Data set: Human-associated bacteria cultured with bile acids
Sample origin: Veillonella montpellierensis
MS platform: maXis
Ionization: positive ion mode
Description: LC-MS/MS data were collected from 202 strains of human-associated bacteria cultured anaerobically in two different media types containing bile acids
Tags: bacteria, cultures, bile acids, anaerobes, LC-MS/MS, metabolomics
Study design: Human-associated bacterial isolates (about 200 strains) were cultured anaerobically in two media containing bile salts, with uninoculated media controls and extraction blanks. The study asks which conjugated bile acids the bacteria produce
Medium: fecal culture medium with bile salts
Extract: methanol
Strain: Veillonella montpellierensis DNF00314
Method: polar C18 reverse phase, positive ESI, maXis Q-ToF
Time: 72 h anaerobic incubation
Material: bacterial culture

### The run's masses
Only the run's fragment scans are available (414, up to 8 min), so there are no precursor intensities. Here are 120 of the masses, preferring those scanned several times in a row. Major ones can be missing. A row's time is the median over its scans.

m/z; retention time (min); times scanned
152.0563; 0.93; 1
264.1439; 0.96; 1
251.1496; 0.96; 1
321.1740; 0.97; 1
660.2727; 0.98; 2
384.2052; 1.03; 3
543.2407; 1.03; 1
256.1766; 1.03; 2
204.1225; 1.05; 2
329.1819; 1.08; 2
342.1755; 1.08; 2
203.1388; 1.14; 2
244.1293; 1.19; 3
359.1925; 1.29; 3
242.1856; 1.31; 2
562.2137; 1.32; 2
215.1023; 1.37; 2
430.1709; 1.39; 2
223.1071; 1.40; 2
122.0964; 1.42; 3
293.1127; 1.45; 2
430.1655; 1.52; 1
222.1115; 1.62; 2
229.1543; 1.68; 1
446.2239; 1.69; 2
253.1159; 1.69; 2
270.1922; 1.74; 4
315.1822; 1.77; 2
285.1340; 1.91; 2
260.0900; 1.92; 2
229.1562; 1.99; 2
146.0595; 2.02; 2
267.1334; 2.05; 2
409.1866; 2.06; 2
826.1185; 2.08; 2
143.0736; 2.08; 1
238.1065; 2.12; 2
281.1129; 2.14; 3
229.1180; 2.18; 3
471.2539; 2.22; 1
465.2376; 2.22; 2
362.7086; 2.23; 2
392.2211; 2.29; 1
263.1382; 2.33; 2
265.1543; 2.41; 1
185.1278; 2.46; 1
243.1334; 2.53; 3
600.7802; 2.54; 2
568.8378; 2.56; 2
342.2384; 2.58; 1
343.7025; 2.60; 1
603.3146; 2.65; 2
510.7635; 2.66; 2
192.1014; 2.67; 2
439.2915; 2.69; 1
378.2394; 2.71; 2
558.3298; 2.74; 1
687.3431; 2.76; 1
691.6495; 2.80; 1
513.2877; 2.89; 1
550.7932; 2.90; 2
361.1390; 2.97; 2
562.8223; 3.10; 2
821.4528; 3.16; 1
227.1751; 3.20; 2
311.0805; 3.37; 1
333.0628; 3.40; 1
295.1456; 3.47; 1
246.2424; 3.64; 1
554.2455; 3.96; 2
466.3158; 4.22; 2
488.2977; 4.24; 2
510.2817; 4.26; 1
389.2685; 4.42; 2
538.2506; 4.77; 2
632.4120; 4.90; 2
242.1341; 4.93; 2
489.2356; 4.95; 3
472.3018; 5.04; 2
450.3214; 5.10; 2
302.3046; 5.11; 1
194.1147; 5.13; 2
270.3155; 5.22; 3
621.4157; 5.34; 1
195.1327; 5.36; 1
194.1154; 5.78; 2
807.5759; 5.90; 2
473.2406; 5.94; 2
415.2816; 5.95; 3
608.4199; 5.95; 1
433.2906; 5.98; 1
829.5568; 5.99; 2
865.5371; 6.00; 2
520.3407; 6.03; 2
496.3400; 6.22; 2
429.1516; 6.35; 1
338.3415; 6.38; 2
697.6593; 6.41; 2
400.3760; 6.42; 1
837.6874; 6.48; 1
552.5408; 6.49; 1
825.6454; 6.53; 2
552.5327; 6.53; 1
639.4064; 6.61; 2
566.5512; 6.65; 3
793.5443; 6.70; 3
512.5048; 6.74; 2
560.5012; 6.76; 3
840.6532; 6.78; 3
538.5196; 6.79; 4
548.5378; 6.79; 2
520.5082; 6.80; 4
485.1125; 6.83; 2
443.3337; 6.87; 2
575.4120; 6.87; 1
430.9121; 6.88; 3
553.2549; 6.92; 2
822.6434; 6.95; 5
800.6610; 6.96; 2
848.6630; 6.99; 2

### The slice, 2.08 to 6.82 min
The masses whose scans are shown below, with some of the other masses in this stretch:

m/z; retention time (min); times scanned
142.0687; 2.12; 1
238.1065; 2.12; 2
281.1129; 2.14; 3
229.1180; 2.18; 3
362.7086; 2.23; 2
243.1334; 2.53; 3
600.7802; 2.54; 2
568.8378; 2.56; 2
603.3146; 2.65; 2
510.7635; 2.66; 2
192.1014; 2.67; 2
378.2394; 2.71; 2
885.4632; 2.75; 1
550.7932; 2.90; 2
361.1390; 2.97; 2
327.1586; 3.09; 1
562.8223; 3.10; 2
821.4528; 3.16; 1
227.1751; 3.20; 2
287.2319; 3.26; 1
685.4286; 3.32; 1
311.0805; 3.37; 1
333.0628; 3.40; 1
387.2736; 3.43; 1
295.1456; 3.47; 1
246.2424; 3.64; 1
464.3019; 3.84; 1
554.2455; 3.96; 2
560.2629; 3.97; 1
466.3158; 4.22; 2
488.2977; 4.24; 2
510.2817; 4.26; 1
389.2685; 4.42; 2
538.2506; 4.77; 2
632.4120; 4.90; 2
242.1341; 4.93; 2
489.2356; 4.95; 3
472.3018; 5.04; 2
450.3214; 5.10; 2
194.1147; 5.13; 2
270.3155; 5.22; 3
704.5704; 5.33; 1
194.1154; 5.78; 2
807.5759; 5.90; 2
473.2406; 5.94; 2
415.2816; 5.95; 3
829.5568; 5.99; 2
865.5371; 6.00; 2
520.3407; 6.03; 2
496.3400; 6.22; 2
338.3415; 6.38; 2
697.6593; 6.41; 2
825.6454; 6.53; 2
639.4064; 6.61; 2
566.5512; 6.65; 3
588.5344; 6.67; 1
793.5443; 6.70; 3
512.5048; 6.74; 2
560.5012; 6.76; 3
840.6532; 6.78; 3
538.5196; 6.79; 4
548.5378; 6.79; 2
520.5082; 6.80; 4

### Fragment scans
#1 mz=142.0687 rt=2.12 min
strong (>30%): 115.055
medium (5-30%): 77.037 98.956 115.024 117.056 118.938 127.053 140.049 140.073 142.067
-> Ion formula probably C7H12NS+. Some main peaks are unassigned, so the spectrum may be mixed.

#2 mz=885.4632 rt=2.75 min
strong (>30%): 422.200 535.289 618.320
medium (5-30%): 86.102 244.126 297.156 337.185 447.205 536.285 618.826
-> Not annotated.

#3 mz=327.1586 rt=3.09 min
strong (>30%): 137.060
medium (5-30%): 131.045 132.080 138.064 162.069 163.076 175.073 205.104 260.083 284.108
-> Ion formula probably C20H23O4+. Some main peaks are unassigned, so the spectrum may be mixed.

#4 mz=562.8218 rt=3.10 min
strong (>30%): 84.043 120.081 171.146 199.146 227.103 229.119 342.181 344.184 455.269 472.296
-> Low-mass fragments fit 120.081 C8H10N+, 84.043 C4H6NO+. Commonly read as 120.081 (phenylalanine immonium), 84.043 (glutamate or glutamine fragment), though other structures fit.

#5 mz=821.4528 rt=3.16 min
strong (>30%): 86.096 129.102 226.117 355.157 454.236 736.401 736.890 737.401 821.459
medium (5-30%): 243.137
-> Low-mass fragments fit 86.096 C5H12N+. Commonly read as 86.096 (leucine or isoleucine immonium), though other structures fit.

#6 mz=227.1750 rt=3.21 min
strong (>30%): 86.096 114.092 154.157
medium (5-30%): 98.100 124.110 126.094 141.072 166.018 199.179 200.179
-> The ion is C12H23N2O2+. Some main peaks are unassigned, so the spectrum may be mixed.

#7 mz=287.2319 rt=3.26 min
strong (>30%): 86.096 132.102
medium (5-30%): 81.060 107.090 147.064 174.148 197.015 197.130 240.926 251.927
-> Ion formula probably C15H31N2O3+. Class: Carboxylic acids and derivatives.
Peaks: m/z 86.096 C5H12N+; m/z 132.102 C6H14NO2+ (loss of C9H17NO)
Ranked candidates for C15H30N2O3 [M+H]+: CCC(C)C(NC(=O)NC(C)CCCC(C)C)C(=O)O: 0.14; 3-methyl-2-(octylcarbamoylamino)pentanoic acid, CCCCCCCCNC(=O)NC(C(=O)O)C(C)CC: 0.06; not listed: 0.80

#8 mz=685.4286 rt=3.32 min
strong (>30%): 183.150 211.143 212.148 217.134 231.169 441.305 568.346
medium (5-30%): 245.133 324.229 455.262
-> [M+H]+ of C36H56N6O7; a weak lead is CCC(C)C(NC(=O)C(NC(=O)C1CCCN1C(=O)C(Cc1ccccc1)NC(=O)C1CCCN1)C(C)CC)C(=O)NC(C(=O)O)C(C)C or something close to it. Class: Polypeptides.
Peaks: m/z 183.150 C10H19N2O+; m/z 211.143 C9H17N5O+•; m/z 217.134 C13H17N2O+; m/z 245.133 C19H17+; m/z 455.262 C20H35N6O6+; m/z 568.346 C31H46N5O5+ (loss of C5H11NO2)
Ranked candidates for C36H56N6O7 [M+H]+: CCC(C)C(NC(=O)C(NC(=O)C1CCCN1C(=O)C(Cc1ccccc1)NC(=O)C1CCCN1)C(C)CC)C(=O)NC(C(=O)O)C(C)C: 0.15; not listed: 0.85

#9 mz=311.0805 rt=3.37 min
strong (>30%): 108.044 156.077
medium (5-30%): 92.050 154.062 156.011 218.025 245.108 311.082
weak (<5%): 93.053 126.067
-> [M+H]+ of C12H14N4O4S, probably Sulfadimethoxine, COc1cc(NS(=O)(=O)c2ccc(N)cc2)nc(OC)n1. Class: Benzene and substituted derivatives.
Peaks: m/z 92.050 C6H6N+ from *c1ccc(N)cc1; m/z 108.044 C6H6NO+; m/z 154.062 C6H8N3O2+ from *Nc1cc(OC)nc(OC)n1; m/z 156.011 C6H6NO2S+ from *S(=O)(=O)c1ccc(N)cc1; m/z 156.077 C6H10N3O2+ from *Nc1cc(OC)nc(OC)n1; m/z 311.082 C12H15N4O4S+ (precursor)
Ranked candidates for C12H14N4O4S [M+H]+: Sulfadimethoxine, COc1cc(NS(=O)(=O)c2ccc(N)cc2)nc(OC)n1: 0.77; sulphamoprine, COc1cc(OC)nc(NS(=O)(=O)c2ccc(N)cc2)n1: 0.09; Sulfadoxine, COc1ncnc(NS(=O)(=O)c2ccc(N)cc2)c1OC: 0.05; not listed: 0.09

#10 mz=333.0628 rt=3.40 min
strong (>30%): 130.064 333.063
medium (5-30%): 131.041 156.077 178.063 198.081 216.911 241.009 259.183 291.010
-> Elutes with scan 9, and together they fit one molecule, C12H14N4O4S, as [M+H]+ there and [M+Na]+ here. Tentatively Sulfadimethoxine, COc1cc(NS(=O)(=O)c2ccc(N)cc2)nc(OC)n1 (C12H14N4O4S, [M+Na]+). Another ion of the same compound would help confirm this.
Peaks: m/z 130.064 C9H8N+; m/z 156.077 C6H10N3O2+ (loss of C6H4NNaO2S); m/z 178.063 C11H9NNa+ (loss of CH5N3O4S); m/z 333.063 C12H14N4NaO4S+ (precursor)

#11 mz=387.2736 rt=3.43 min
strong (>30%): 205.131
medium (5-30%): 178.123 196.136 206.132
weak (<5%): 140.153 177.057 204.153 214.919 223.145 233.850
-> Ion formula probably C20H36N4NaO2+. A better scan would help confirm this.
Peaks: m/z 178.123 C11H16NO+; m/z 205.131 C10H18N2NaO+ (loss of C10H18N2O)

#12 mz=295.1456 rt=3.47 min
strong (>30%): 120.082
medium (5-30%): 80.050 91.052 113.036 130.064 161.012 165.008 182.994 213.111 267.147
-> Likely formula C18H18N2O2 ([M+H]+, ion C18H19N2O2+). A better scan would help confirm this.
Peaks: m/z 80.050 C5H6N+; m/z 120.082 C8H10N+ (loss of C10H9NO2)

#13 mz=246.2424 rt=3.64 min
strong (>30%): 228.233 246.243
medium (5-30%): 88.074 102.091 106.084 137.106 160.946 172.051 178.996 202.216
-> Likely formula C14H31NO2 ([M+H]+, ion C14H32NO2+). A better scan would help confirm this.
Peaks: m/z 102.091 C5H12NO+ (loss of C9H20O); m/z 202.216 C12H28NO+ (loss of C2H4O); m/z 228.233 C14H30NO+ (loss of H2O); m/z 246.243 C14H32NO2+ (precursor)
Ranked candidates: 2-[decyl(2-hydroxyethyl)amino]ethanol, CCCCCCCCCCN(CCO)CCO as [M+H]+: 0.35; Myristic acid, CCCCCCCCCCCCCC(=O)O as [M+NH4]+: 0.18; not listed: 0.47

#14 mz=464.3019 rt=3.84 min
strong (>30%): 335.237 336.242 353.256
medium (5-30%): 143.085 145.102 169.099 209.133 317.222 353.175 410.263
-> Ion formula probably C26H42NO6+.

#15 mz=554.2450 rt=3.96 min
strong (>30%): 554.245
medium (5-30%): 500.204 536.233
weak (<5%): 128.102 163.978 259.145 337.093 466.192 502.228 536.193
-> Losses from the precursor: H2O to 536.233.

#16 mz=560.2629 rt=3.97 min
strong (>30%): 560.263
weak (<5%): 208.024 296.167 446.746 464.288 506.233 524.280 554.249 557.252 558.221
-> Losses from the precursor: 3 H2O to 506.233.

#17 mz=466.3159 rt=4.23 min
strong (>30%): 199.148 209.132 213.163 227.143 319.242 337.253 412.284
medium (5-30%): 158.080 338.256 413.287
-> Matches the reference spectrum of glycocholic acid. Formula C26H43NO6, ion [M+H]+, structure CC(CCC(=O)NCC(=O)O)C1CCC2C3C(O)CC4CC(O)CCC4(C)C3CC(O)C12C.
Peaks: m/z 158.080 C7H12NO3+ from *C(C)CCC(=O)NCC(=O)O; m/z 199.148 C15H19+; m/z 209.132 C16H17+; m/z 213.163 C16H21+; m/z 227.143 C16H19O+; m/z 319.242 C24H31+; m/z 337.253 C24H33O+; m/z 412.284 C26H38NO3+ (loss of 3 H2O)

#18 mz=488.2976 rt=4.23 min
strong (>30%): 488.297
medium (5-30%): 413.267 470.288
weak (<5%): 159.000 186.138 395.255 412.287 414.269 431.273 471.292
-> Comes out with scan 17, and together they fit one molecule, C26H43NO6, as [M+H]+ there and [M+Na]+ here. Likely glycocholic acid, CC(CCC(=O)NCC(=O)O)C1CCC2C3C(O)CC4CC(O)CCC4(C)C3CC(O)C12C or a close isomer (C26H43NO6, [M+Na]+). Class: Steroids and steroid derivatives.
Peaks: m/z 395.255 C24H36NaO3+ (loss of C2H7NO3); m/z 413.267 C24H38NaO4+ (loss of C2H5NO2); m/z 470.288 C26H41NNaO5+ (loss of H2O); m/z 488.297 C26H43NNaO6+ (precursor)
Ranked candidates for C26H43NO6 [M+Na]+: glycocholic acid, CC(CCC(=O)NCC(=O)O)C1CCC2C3C(O)CC4CC(O)CCC4(C)C3CC(O)C12C: 0.37; CC(CCC(=O)NCC(=O)O)C1CCC2C3CC(O)C4CC(O)CCC4(C)C3CC(O)C12C: 0.11; CC(CCC(=O)NCC(=O)O)C1CCC2C3(O)CCC4CC(O)CCC4(C)C3CC(O)C12C: 0.05; not listed: 0.47

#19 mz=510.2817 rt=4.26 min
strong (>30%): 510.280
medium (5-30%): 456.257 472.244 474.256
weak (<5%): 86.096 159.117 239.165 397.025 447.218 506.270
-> Appears at about the same time as scan 17, and the two masses fit one molecule, C26H43NO6, as [M+H]+ there and [M+2Na-H]+ here. Going by this scan only: Low-mass fragments fit 159.117 C12H15+, 86.096 C5H12N+. Commonly read as 86.096 (leucine or isoleucine immonium), though other structures fit.

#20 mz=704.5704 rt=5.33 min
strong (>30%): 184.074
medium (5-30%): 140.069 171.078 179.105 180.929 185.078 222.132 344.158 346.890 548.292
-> Likely formula C38H75N2O6P ([M+NH4]+, ion C38H79N3O6P+).
Peaks: m/z 171.078 C5H16O4P+; m/z 184.074 C5H15NO4P+

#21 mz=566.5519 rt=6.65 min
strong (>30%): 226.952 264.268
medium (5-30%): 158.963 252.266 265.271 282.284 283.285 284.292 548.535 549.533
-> Likely the lipid Cer 36:1;O2 (C36H71NO3, [M+H]+).
Peaks: m/z 264.268 C18H34N+

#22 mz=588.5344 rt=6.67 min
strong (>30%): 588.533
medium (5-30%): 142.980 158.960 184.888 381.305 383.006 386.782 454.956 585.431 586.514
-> Comes out with scan 21, and the two masses fit one molecule, C36H71NO3, as [M+H]+ there and [M+Na]+ here. So this ion is probably C36H71NNaO3+.

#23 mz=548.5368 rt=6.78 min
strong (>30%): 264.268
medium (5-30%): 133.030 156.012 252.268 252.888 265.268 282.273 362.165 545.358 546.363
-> The ion is C36H70NO2+. A better scan would help confirm this.
Peaks: m/z 252.268 C17H34N+; m/z 264.268 C18H34N+

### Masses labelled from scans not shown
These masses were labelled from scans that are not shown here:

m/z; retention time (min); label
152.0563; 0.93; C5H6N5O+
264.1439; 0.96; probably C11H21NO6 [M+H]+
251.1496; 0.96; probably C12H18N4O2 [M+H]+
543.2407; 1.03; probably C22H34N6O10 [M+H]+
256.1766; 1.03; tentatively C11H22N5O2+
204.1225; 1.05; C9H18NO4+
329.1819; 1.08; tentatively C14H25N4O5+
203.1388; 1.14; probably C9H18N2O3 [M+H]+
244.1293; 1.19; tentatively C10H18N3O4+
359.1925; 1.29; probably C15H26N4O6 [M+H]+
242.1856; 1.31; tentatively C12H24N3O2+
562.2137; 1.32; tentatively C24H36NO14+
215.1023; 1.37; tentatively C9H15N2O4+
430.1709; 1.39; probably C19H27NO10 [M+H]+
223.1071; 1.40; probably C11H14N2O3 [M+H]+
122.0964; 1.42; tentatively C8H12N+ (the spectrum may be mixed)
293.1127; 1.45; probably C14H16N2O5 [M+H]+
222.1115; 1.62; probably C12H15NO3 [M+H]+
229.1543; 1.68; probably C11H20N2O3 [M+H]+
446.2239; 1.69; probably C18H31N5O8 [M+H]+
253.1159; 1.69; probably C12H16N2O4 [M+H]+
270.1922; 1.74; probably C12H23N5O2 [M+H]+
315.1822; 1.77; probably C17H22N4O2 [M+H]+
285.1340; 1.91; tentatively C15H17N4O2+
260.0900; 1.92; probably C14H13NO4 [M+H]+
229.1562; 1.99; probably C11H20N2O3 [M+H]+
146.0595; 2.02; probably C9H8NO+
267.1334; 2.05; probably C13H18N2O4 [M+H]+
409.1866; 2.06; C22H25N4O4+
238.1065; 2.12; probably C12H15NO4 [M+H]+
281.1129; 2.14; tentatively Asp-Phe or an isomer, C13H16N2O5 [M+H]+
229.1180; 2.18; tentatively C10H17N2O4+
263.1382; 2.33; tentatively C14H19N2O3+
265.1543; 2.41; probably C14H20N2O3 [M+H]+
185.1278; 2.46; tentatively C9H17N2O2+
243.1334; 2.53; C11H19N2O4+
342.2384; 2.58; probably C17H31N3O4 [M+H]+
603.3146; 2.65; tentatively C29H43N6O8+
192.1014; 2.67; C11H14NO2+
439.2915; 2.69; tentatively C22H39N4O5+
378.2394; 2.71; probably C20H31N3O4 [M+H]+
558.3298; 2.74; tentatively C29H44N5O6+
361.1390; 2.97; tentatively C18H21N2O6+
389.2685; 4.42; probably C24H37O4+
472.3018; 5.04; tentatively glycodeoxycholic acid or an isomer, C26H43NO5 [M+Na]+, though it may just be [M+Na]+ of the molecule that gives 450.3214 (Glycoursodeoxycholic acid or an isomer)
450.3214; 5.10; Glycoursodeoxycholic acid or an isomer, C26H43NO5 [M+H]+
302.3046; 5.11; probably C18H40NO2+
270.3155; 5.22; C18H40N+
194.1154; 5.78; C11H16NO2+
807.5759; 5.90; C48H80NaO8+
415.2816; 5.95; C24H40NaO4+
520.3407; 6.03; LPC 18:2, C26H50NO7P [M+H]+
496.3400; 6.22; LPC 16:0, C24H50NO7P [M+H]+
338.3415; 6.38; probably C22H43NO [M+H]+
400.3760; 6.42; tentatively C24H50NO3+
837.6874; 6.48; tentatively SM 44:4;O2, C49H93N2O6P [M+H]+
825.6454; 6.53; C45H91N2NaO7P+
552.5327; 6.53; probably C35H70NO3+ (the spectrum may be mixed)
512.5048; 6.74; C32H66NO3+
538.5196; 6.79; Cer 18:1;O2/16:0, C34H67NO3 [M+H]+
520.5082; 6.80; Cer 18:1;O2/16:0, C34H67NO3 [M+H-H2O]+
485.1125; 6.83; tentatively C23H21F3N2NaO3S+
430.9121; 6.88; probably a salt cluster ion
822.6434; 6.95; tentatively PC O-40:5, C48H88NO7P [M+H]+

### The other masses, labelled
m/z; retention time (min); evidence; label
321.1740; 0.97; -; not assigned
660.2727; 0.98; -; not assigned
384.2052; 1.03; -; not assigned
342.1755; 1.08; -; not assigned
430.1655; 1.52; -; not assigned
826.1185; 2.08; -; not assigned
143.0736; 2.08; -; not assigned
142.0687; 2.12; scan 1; tentatively C7H12NS+ (the spectrum may be mixed)
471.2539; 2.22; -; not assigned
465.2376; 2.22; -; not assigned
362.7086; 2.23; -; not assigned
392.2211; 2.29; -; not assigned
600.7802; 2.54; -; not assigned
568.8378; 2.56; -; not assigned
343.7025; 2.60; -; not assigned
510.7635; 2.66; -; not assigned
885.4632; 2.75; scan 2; not assigned
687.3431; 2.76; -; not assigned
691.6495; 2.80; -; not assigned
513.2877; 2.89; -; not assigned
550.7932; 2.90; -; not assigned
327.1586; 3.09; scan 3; tentatively C20H23O4+ (the spectrum may be mixed)
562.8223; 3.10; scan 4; not assigned
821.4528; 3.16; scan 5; not assigned
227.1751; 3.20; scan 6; probably C12H23N2O2+ (the spectrum may be mixed)
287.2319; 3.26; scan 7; tentatively C15H31N2O3+
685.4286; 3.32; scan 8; tentatively CCC(C)C(NC(=O)C(NC(=O)C1CCCN1C(=O)C(Cc1ccccc1)NC(=O)C1CCCN1)C(C)CC)C(=O)NC(C(=O)O)C(C)C or an isomer, C36H56N6O7 [M+H]+
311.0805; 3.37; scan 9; likely Sulfadimethoxine, C12H14N4O4S [M+H]+, often an added standard
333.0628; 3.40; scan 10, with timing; probably [M+Na]+ of the molecule that gives 311.0805 (likely Sulfadimethoxine), often an added standard
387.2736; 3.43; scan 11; tentatively C20H36N4NaO2+
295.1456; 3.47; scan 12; probably C18H18N2O2 [M+H]+
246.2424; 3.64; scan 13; probably C14H31NO2 [M+H]+
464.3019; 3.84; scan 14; tentatively C26H42NO6+
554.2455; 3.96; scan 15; not assigned
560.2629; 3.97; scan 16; not assigned
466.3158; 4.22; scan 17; putatively glycocholic acid, C26H43NO6 [M+H]+
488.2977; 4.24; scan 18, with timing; probably [M+Na]+ of the molecule that gives 466.3158 (putatively glycocholic acid)
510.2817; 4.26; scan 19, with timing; probably [M+2Na-H]+ of the molecule that gives 466.3158 (putatively glycocholic acid)
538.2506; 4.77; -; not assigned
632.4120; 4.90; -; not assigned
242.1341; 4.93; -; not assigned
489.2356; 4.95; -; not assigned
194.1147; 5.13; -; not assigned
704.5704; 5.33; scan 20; probably C38H75N2O6P [M+NH4]+
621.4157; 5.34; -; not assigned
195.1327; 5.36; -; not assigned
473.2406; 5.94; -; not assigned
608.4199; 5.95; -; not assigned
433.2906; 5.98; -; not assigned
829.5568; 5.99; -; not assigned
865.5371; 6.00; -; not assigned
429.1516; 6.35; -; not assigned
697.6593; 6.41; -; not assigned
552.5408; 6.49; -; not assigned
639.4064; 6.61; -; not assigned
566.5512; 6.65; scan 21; likely Cer 36:1;O2, C36H71NO3 [M+H]+
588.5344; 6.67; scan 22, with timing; probably [M+Na]+ of the molecule that gives 566.5512 (likely Cer 36:1;O2)
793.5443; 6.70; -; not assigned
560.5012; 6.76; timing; probably [M+Na]+ of the molecule that gives 538.5196 (Cer 18:1;O2/16:0)
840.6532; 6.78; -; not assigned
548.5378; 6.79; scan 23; probably C36H70NO2+
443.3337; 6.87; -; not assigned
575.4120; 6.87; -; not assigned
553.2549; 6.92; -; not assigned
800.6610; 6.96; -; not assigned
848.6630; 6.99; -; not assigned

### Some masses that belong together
- At 3.37 min, 2 masses probably come from one molecule, likely Sulfadimethoxine (C12H14N4O4S), often an added standard: 311.0805 [M+H]+ and 333.0628 [M+Na]+.
- At 4.22 min, 3 masses probably come from one molecule, putatively glycocholic acid (C26H43NO6): 466.3158 [M+H]+, 488.2977 [M+Na]+ and 510.2817 [M+2Na-H]+.
- At 6.65 min, 2 masses probably come from one molecule, likely Cer 36:1;O2 (C36H71NO3): 566.5512 [M+H]+ and 588.5344 [M+Na]+.
- At 6.79 min, 2 masses probably come from one molecule, Cer 18:1;O2/16:0 (C34H67NO3): 538.5196 [M+H]+ and 560.5012 [M+Na]+.